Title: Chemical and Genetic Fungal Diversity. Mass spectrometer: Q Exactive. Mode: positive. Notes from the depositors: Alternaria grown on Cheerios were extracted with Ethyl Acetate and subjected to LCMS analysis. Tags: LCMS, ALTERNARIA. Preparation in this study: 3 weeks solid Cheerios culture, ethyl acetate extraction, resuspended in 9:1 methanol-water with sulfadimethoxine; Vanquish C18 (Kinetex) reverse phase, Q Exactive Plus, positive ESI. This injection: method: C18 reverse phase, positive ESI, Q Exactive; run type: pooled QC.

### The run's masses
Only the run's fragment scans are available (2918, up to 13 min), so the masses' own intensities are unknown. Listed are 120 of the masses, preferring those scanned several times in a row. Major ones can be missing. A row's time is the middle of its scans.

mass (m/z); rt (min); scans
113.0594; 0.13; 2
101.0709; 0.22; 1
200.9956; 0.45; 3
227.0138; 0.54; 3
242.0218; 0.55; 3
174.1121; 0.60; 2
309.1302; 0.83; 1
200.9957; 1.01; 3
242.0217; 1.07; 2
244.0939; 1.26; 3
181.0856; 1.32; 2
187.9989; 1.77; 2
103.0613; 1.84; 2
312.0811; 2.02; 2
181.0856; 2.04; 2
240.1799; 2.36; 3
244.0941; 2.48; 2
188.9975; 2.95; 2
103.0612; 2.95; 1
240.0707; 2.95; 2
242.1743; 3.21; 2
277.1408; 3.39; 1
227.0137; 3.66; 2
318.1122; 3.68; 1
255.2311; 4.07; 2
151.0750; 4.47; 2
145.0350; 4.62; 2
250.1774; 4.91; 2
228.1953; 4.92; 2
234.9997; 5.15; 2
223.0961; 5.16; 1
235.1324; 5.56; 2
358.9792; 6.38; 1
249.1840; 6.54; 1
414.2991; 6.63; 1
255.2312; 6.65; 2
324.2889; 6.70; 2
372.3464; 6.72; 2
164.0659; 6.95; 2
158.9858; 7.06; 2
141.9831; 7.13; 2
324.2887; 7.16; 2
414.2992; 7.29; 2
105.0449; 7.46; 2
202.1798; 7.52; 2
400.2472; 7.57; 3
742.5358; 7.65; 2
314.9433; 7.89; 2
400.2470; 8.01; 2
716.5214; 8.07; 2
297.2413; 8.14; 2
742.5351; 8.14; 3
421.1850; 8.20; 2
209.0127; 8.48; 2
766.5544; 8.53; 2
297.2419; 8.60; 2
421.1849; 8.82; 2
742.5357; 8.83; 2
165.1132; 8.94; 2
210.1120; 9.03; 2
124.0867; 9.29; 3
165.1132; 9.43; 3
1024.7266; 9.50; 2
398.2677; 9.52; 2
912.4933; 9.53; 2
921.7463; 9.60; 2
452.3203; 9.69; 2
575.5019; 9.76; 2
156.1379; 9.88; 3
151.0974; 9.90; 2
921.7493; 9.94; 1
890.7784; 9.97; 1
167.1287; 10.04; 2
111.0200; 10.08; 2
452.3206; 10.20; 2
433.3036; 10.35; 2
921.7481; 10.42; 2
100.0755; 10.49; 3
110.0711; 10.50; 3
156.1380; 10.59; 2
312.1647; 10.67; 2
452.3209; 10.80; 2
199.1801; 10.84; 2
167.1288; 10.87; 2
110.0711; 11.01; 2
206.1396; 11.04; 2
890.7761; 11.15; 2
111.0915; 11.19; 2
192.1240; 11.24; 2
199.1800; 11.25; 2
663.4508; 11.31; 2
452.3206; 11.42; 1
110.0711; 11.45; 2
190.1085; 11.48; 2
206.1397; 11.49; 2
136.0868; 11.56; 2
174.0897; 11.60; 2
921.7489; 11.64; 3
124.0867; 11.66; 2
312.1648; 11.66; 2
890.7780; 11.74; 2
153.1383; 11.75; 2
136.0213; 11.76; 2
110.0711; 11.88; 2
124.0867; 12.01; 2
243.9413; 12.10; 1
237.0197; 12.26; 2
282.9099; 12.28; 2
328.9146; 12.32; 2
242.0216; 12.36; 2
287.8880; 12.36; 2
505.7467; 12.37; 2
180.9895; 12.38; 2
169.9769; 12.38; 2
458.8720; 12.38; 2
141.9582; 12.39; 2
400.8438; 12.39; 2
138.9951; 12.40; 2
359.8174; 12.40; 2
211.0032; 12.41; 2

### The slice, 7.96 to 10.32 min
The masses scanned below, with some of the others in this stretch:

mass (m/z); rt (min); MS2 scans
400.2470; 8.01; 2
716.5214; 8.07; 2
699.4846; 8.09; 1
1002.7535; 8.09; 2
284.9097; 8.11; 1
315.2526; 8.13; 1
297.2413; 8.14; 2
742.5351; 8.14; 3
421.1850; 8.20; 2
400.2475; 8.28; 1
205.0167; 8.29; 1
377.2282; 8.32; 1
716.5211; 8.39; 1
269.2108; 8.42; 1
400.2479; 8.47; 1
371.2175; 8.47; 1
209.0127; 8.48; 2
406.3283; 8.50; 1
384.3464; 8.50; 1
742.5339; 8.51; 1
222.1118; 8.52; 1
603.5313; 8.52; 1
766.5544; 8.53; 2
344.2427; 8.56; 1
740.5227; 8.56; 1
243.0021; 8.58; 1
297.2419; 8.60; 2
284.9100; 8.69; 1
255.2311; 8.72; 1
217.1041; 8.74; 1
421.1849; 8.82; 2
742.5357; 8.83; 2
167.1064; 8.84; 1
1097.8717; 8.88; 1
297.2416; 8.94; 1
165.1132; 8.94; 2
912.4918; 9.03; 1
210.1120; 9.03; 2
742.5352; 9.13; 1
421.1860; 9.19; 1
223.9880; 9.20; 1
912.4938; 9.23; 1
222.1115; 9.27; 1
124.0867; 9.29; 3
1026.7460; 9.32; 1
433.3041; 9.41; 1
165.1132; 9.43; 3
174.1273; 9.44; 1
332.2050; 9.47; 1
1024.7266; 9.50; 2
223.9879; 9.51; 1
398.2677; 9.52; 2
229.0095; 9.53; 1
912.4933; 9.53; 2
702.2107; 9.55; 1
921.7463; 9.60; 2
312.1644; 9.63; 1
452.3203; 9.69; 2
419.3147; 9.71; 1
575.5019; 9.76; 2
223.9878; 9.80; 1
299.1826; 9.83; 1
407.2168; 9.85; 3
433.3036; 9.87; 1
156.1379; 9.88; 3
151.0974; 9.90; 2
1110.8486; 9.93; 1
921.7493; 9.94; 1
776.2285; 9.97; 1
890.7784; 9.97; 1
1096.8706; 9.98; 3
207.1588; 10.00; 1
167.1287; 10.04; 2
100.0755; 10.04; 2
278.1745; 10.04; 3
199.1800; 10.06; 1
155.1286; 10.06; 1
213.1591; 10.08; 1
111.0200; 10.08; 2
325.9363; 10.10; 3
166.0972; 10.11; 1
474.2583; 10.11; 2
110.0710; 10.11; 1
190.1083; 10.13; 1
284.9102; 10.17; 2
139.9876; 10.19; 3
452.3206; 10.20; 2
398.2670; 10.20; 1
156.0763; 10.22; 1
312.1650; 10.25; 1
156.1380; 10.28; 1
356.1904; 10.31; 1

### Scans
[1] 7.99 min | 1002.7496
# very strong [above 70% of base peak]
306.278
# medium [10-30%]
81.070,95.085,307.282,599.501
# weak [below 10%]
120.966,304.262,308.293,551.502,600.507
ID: Fragments with one fitting formula: 95.085 C7H11+, 81.070 C6H9+. Formula: undetermined. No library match.

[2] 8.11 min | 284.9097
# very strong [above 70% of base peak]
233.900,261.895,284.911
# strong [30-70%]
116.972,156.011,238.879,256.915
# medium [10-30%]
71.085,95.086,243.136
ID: Losses from the precursor: CO to 256.915. Fragments with one fitting formula: 71.085 C5H11+. Formula: undetermined. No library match.

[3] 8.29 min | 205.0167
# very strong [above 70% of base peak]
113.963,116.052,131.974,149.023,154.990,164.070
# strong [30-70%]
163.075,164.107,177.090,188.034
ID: Formula: undetermined. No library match.

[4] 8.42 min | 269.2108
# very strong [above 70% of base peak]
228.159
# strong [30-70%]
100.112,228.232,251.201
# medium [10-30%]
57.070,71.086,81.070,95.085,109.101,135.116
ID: Best ion formula, uncertain: C16H29O3+. Confidence 0.80.
Peak assignments:
  251.201 = C16H27O2+ (loss of H2O)
  135.116 = C10H15+ (loss of C6H14O3)
  109.101 = C8H13+ (loss of C8H16O3)
  95.085 = C7H11+ (loss of C9H18O3)
  81.070 = C6H9+ (loss of C10H20O3)
  71.086 = C5H11+ (loss of C11H18O3)
  57.070 = C4H9+

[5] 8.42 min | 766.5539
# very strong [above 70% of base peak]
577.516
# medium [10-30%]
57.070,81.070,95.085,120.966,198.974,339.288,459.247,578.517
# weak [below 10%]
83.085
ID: Level 3: PG 34:1 | C40H77O10P | [M+NH4]+.
Peak assignments:
  577.516 = C37H69O4+
  339.288 = C21H39O3+
  95.085 = C7H11+
  83.085 = C6H11+
  81.070 = C6H9+
  57.070 = C4H9+

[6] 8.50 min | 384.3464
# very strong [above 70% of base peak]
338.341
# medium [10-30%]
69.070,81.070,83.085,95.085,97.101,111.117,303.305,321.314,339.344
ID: C23H46NO3+; most likely C23H45NO3 as [M+H]+. No structure assigned. Confidence 0.95.
Possible structures for C23H45NO3 [M+H]+ (probability):
  0.14 23-amino-23-oxotricosanoic acid, NC(=O)CCCCCCCCCCCCCCCCCCCCCC(=O)O
  0.86 none of these
Peak assignments:
  338.341 = C22H44NO+ (loss of CH2O2)
  321.314 = C22H41O+ (loss of CH5NO2)
  303.305 = C22H39+
  111.117 = C8H15+
  97.101 = C7H13+
  95.085 = C7H11+
  83.085 = C6H11+
  81.070 = C6H9+
  69.070 = C5H9+

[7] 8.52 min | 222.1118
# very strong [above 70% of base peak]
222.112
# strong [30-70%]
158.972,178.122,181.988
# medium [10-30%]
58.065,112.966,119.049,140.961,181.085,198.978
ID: Ion formula C12H16NO3+; adduct and structure open.

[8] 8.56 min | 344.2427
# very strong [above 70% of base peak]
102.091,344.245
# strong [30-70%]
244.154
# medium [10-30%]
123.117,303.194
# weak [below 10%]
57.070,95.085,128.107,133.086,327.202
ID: Formula candidates: C18H34NO5+, score 0.61. Under C18H34NO5+: fragments: 244.154 C12H22NO4+, 128.107 C7H14NO+, 123.117 C9H15+, 102.091 C5H12NO+, 95.085 C7H11+, 57.070 C4H9+. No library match.

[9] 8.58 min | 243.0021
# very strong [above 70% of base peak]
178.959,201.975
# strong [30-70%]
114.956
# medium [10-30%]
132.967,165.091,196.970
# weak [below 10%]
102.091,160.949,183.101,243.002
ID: Likely inorganic or metal-containing ion. Confidence 0.80.

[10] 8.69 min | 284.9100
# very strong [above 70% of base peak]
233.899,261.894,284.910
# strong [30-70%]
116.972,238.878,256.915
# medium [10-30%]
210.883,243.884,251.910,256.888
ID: Likely inorganic or metal-containing ion. Confidence 0.80.

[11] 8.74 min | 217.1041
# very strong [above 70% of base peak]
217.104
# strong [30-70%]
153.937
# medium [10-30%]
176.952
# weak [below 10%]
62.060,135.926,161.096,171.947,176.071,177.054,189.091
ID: Fragments with one fitting formula: 62.060 C2H8NO+. Formula: undetermined. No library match.

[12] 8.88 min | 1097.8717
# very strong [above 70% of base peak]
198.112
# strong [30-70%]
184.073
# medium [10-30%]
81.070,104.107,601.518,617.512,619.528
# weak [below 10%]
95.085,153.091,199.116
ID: Fragments with one fitting formula: 104.107 C5H14NO+, 95.085 C7H11+, 81.070 C6H9+. Formula: undetermined. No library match.

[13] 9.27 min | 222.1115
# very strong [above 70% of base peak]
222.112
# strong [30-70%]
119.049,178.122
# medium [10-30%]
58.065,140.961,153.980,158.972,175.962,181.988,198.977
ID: Best ion formula, uncertain: C12H16NO3+.

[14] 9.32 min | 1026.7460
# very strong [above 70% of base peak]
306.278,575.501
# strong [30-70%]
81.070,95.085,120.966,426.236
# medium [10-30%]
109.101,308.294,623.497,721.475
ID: Best ion formula, uncertain: C59H106NNaO9P+. Confidence 0.63.
Possible structures for C59H106NO9P [M+Na]+ (probability):
  0.10 CCCCCC=CCC=CCCCCCCCC(=O)NCCOP(=O)(O)OCC(COC(=O)CCCCCCCC=CCCCCCCCC)OC(=O)CCCCCCCC=CCC=CCCCCC
  0.90 none of these
Peak assignments:
  721.475 = C39H71NaO8P+
  426.236 = C20H38NNaO5P+
  308.294 = C20H38NO+
  306.278 = C20H36NO+
  109.101 = C8H13+
  95.085 = C7H11+
  81.070 = C6H9+

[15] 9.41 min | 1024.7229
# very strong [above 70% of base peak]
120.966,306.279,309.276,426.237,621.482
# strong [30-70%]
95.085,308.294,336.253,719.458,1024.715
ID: Fragments with one fitting formula: 95.085 C7H11+. Formula: undetermined. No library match.

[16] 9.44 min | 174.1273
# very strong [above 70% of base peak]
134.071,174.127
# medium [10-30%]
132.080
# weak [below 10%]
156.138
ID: Ion formula C12H16N+; adduct and structure open.

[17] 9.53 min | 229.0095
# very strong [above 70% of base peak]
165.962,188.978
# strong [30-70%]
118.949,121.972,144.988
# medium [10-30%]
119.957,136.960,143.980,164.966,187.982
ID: Likely inorganic or metal-containing ion. Confidence 0.80.

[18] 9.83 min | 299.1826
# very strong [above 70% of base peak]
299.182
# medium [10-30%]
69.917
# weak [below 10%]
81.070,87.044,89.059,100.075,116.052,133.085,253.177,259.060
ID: Ion formula C14H28NaO5+; adduct and structure open. Another ion of the same compound would help confirm this.

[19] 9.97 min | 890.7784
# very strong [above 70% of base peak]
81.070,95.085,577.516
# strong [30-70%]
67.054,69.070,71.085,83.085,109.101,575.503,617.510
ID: Best ion formula, uncertain: C55H104NO7+.
Peak assignments:
  577.516 = C37H69O4+
  575.503 = C37H67O4+
  109.101 = C8H13+
  95.085 = C7H11+
  83.085 = C6H11+
  81.070 = C6H9+
  71.085 = C5H11+
  69.070 = C5H9+
  67.054 = C5H7+

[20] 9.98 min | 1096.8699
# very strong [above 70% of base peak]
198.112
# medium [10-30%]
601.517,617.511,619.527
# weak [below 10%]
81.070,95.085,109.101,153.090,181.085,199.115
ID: Fragments with one fitting formula: 95.085 C7H11+, 81.070 C6H9+. Formula: undetermined. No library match.

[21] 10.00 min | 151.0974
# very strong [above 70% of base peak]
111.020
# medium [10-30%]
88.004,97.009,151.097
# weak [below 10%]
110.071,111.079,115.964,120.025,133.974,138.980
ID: Best ion formula, uncertain: C7H11N4+. Some main peaks are unassigned, so the spectrum may be mixed.

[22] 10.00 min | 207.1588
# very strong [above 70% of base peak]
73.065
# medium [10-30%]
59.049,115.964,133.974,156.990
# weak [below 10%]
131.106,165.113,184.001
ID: C10H23O4+; most likely C10H22O4 as [M+H]+. No structure assigned. Confidence 0.79. Likely class: Organooxygen compounds.
Possible structures for C10H22O4 [M+H]+ (probability):
  0.23 COCC(C)OCC(C)OCC(C)O
  0.04 2-[2-(2-methoxypropoxy)propoxy]propan-1-ol, COC(C)COC(C)COC(C)CO
  0.73 none of these
Peak assignments:
  165.113 = C7H17O4+ (loss of C3H6)
  131.106 = C7H15O2+ (loss of C3H8O2)
  73.065 = C4H9O+ (loss of C6H14O3)
  59.049 = C3H7O+ (loss of C7H16O3)

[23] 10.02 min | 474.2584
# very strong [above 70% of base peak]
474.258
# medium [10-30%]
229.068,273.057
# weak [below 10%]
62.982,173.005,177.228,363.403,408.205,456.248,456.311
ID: Losses from the precursor: H2O to 456.248. Formula: undetermined. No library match.

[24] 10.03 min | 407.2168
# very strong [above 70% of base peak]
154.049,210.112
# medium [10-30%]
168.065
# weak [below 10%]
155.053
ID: Formula candidates: C21H31N2O6+, score 0.69. Top candidate: [M+H]+ of C21H30N2O6. Under C21H31N2O6+: assigned product ions: 210.112 C11H16NO3+, 168.065 C8H10NO3+, 154.049 C7H8NO3+. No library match.

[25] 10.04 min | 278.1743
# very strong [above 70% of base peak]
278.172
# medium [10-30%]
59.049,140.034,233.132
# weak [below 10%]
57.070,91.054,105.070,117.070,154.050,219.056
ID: Fragments with one fitting formula: 154.050 C7H8NO3+, 140.034 C6H6NO3+, 117.070 C9H9+, 105.070 C8H9+, 91.054 C7H7+, 59.049 C3H7O+, 57.070 C4H9+. Possible markers: 91.054 (benzyl or tropylium). Formula: undetermined. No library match.

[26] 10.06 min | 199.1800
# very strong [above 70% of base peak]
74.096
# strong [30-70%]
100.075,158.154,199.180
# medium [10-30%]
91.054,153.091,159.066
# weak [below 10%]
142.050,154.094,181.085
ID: Best ion formula, uncertain: C11H23N2O+. Confidence 0.82.
Peak assignments:
  199.180 = C11H23N2O+ (precursor)
  158.154 = C9H20NO+ (loss of C2H3N)
  100.075 = C5H10NO+ (loss of C6H13N)
  91.054 = C7H7+
  74.096 = C4H12N+ (loss of C7H11NO)

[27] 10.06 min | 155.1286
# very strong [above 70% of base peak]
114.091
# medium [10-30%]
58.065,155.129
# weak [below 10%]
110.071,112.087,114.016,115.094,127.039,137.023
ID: C7H15N4+; most likely C7H14N4 as [M+H]+. No structure assigned.

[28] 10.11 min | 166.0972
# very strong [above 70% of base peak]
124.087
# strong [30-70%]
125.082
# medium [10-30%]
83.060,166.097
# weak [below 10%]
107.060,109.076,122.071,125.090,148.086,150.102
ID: C8H12N3O+; most likely C8H11N3O as [M+H]+. No structure assigned. Confidence 0.88.
Possible structures for C8H11N3O [M+H]+ (probability):
  0.09 N-(2,5-dimethylpyrimidin-4-yl)acetamide, CC(=O)Nc1nc(C)ncc1C (in silico)
  0.04 CC(=O)Nc1cnc(C)nc1C (in silico)
  0.04 CC(=O)Nc1nc(C)cnc1C (in silico)
  0.83 none of these
Peak assignments:
  166.097 = C8H12N3O+ (precursor)
  148.086 = C8H10N3+ (loss of H2O)
  124.087 = C6H10N3+ (loss of C2H2O)
  122.071 = C6H8N3+ (loss of C2H4O)
  109.076 = C6H9N2+ (loss of C2H3NO)
  107.060 = C6H7N2+ (loss of C2H5NO)
  83.060 = C4H7N2+ (loss of C4H5NO)

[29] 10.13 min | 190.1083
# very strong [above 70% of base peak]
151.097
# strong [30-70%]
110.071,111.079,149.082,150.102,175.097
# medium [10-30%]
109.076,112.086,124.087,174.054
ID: Best ion formula, uncertain: C9H12N5+. Confidence 0.53.
Peak assignments:
  151.097 = C7H11N4+ (loss of C2HN)
  150.102 = C8H12N3+ (loss of CN2)
  149.082 = C7H9N4+ (loss of C2H3N)
  124.087 = C6H10N3+ (loss of C3H2N2)
  112.086 = C5H10N3+ (loss of C4H2N2)
  110.071 = C5H8N3+ (loss of C4H4N2)
  109.076 = C6H9N2+ (loss of C3H3N3)

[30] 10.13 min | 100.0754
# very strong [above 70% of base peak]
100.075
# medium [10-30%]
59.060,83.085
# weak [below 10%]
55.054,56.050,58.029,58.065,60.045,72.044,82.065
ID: Ion formula C5H10NO+; adduct and structure open. May be an in-source fragment.

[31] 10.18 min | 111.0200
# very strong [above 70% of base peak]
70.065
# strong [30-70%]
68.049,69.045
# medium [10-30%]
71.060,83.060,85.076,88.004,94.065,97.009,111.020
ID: Formula: undetermined. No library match.

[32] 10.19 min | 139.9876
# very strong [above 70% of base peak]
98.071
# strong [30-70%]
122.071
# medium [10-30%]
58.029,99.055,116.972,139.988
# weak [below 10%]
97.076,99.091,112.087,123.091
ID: Formula: undetermined. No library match.

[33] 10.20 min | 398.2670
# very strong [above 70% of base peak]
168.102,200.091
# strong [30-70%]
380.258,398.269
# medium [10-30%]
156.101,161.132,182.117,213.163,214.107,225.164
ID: Best ion formula, uncertain: C25H36NO3+. Confidence 0.59.
Possible structures (probability):
  0.14 CC1CC(C)C2C(C=CC(C3(C)OC3C)C2C(=O)C2=C(O)C(C(C)C)N(C)C2=O)C1 as [M+H-H2O]+
  0.04 CC=C(C)C1C(C)=CC2C=CCC(C)C2C1C(O)=C1C(=O)C(C(C)C)N(C)C1=O as [M+H]+ (in silico)
  0.82 none of these
Peak assignments:
  398.269 = C25H36NO3+ (precursor)
  380.258 = C25H34NO2+ (loss of H2O)
  213.163 = C16H21+ (loss of C9H15NO3)
  182.117 = C10H16NO2+
  168.102 = C9H14NO2+
  161.132 = C12H17+
  156.101 = C8H14NO2+

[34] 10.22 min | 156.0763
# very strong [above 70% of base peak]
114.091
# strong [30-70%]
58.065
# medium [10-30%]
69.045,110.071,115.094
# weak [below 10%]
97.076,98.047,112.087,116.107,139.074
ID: Ion formula C6H10N3O2+; adduct and structure open.

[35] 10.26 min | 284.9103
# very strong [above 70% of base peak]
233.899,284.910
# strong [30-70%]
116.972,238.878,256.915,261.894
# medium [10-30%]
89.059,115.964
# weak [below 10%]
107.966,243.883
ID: Likely inorganic or metal-containing ion. Confidence 0.80.

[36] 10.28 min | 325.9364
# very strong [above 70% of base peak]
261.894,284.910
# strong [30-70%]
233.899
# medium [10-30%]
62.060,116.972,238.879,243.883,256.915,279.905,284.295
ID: Likely inorganic or metal-containing ion. Confidence 0.80.

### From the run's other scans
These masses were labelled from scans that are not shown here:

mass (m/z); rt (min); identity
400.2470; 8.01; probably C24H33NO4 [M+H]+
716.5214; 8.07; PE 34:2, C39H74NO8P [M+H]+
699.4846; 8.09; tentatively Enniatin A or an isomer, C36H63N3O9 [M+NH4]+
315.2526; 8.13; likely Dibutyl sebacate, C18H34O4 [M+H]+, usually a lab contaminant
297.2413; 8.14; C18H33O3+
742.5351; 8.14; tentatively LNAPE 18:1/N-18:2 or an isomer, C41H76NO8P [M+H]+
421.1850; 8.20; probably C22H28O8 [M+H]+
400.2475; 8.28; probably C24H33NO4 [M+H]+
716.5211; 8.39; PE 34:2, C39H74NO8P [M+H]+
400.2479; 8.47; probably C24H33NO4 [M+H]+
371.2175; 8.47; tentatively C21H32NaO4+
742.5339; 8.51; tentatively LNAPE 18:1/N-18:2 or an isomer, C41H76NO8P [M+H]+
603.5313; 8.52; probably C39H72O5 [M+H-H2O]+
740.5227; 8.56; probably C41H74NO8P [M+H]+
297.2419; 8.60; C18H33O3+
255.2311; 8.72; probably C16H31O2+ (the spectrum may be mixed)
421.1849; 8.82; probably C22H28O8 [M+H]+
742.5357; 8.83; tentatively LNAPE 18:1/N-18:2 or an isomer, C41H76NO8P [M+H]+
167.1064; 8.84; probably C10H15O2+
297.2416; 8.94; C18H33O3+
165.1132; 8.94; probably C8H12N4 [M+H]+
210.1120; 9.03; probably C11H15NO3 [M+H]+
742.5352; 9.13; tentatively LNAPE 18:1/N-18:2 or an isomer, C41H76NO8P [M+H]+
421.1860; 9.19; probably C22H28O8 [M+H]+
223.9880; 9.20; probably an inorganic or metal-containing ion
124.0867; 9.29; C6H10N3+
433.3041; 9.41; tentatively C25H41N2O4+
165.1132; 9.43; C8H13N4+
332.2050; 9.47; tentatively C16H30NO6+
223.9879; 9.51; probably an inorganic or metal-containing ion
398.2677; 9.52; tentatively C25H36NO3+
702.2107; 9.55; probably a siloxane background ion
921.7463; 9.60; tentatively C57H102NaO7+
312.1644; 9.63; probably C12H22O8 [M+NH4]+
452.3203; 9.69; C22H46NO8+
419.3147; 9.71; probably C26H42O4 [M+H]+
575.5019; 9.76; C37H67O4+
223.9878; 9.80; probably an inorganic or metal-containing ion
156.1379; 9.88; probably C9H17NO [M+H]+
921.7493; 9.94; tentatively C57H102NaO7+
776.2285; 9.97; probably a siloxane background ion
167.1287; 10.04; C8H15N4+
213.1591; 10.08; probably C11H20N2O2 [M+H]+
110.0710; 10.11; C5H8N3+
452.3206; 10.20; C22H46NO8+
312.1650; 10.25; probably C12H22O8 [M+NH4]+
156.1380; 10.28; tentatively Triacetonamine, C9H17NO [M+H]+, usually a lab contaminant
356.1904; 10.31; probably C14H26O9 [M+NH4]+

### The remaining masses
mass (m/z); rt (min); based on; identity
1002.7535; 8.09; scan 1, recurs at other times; not assigned (perhaps background, or a peak's tail)
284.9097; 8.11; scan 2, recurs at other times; not assigned (perhaps background, or a peak's tail)
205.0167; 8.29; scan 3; not assigned
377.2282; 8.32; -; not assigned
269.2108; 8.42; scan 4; tentatively C16H29O3+
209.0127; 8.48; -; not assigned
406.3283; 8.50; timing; probably [M+Na]+ of the molecule that gives 384.3464 (C23H45NO3)
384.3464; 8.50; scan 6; probably C23H45NO3 [M+H]+
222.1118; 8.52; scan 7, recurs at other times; probably C12H16NO3+ (perhaps background, or a peak's tail)
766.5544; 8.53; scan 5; PG 34:1 or its isomer BMP, C40H77O10P [M+NH4]+
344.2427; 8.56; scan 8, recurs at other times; not assigned (perhaps background, or a peak's tail)
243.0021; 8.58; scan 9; probably an inorganic or metal-containing ion
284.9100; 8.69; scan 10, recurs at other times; probably an inorganic or metal-containing ion (perhaps background, or a peak's tail)
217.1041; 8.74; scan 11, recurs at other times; not assigned (perhaps background, or a peak's tail)
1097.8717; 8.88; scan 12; not assigned
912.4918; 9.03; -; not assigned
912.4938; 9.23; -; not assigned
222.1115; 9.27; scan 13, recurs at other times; tentatively C12H16NO3+ (perhaps background, or a peak's tail)
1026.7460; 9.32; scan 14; tentatively C59H106NNaO9P+
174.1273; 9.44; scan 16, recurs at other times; probably C12H16N+ (perhaps background, or a peak's tail)
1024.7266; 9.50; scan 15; not assigned
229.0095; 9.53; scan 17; probably an inorganic or metal-containing ion
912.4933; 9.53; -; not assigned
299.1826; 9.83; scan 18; probably C14H28NaO5+
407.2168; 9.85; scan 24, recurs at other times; not assigned (perhaps background, or a peak's tail)
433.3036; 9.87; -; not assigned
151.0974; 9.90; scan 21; tentatively C7H11N4+ (the spectrum may be mixed)
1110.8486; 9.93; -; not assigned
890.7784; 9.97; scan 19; tentatively C55H104NO7+
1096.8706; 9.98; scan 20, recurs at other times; not assigned (perhaps background, or a peak's tail)
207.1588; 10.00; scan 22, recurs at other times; probably C10H22O4 [M+H]+ (perhaps background, or a peak's tail)
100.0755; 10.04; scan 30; probably C5H10NO+
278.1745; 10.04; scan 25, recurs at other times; not assigned (perhaps background, or a peak's tail)
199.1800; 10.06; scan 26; tentatively C11H23N2O+
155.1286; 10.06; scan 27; probably C7H14N4 [M+H]+
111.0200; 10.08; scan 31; not assigned
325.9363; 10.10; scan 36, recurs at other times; probably an inorganic or metal-containing ion (perhaps background, or a peak's tail)
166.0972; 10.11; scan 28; probably C8H11N3O [M+H]+
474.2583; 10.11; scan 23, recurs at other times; not assigned (perhaps background, or a peak's tail)
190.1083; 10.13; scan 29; tentatively C9H12N5+
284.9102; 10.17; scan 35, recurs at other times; probably an inorganic or metal-containing ion (perhaps background, or a peak's tail)
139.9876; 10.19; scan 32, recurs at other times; not assigned (perhaps background, or a peak's tail)
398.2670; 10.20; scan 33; tentatively C25H36NO3+
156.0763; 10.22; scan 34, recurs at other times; probably C6H10N3O2+ (perhaps background, or a peak's tail)

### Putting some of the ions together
- At 8.50 min, 2 masses probably come from one molecule, C23H45NO3: 384.3464 [M+H]+ and 406.3283 [M+Na]+.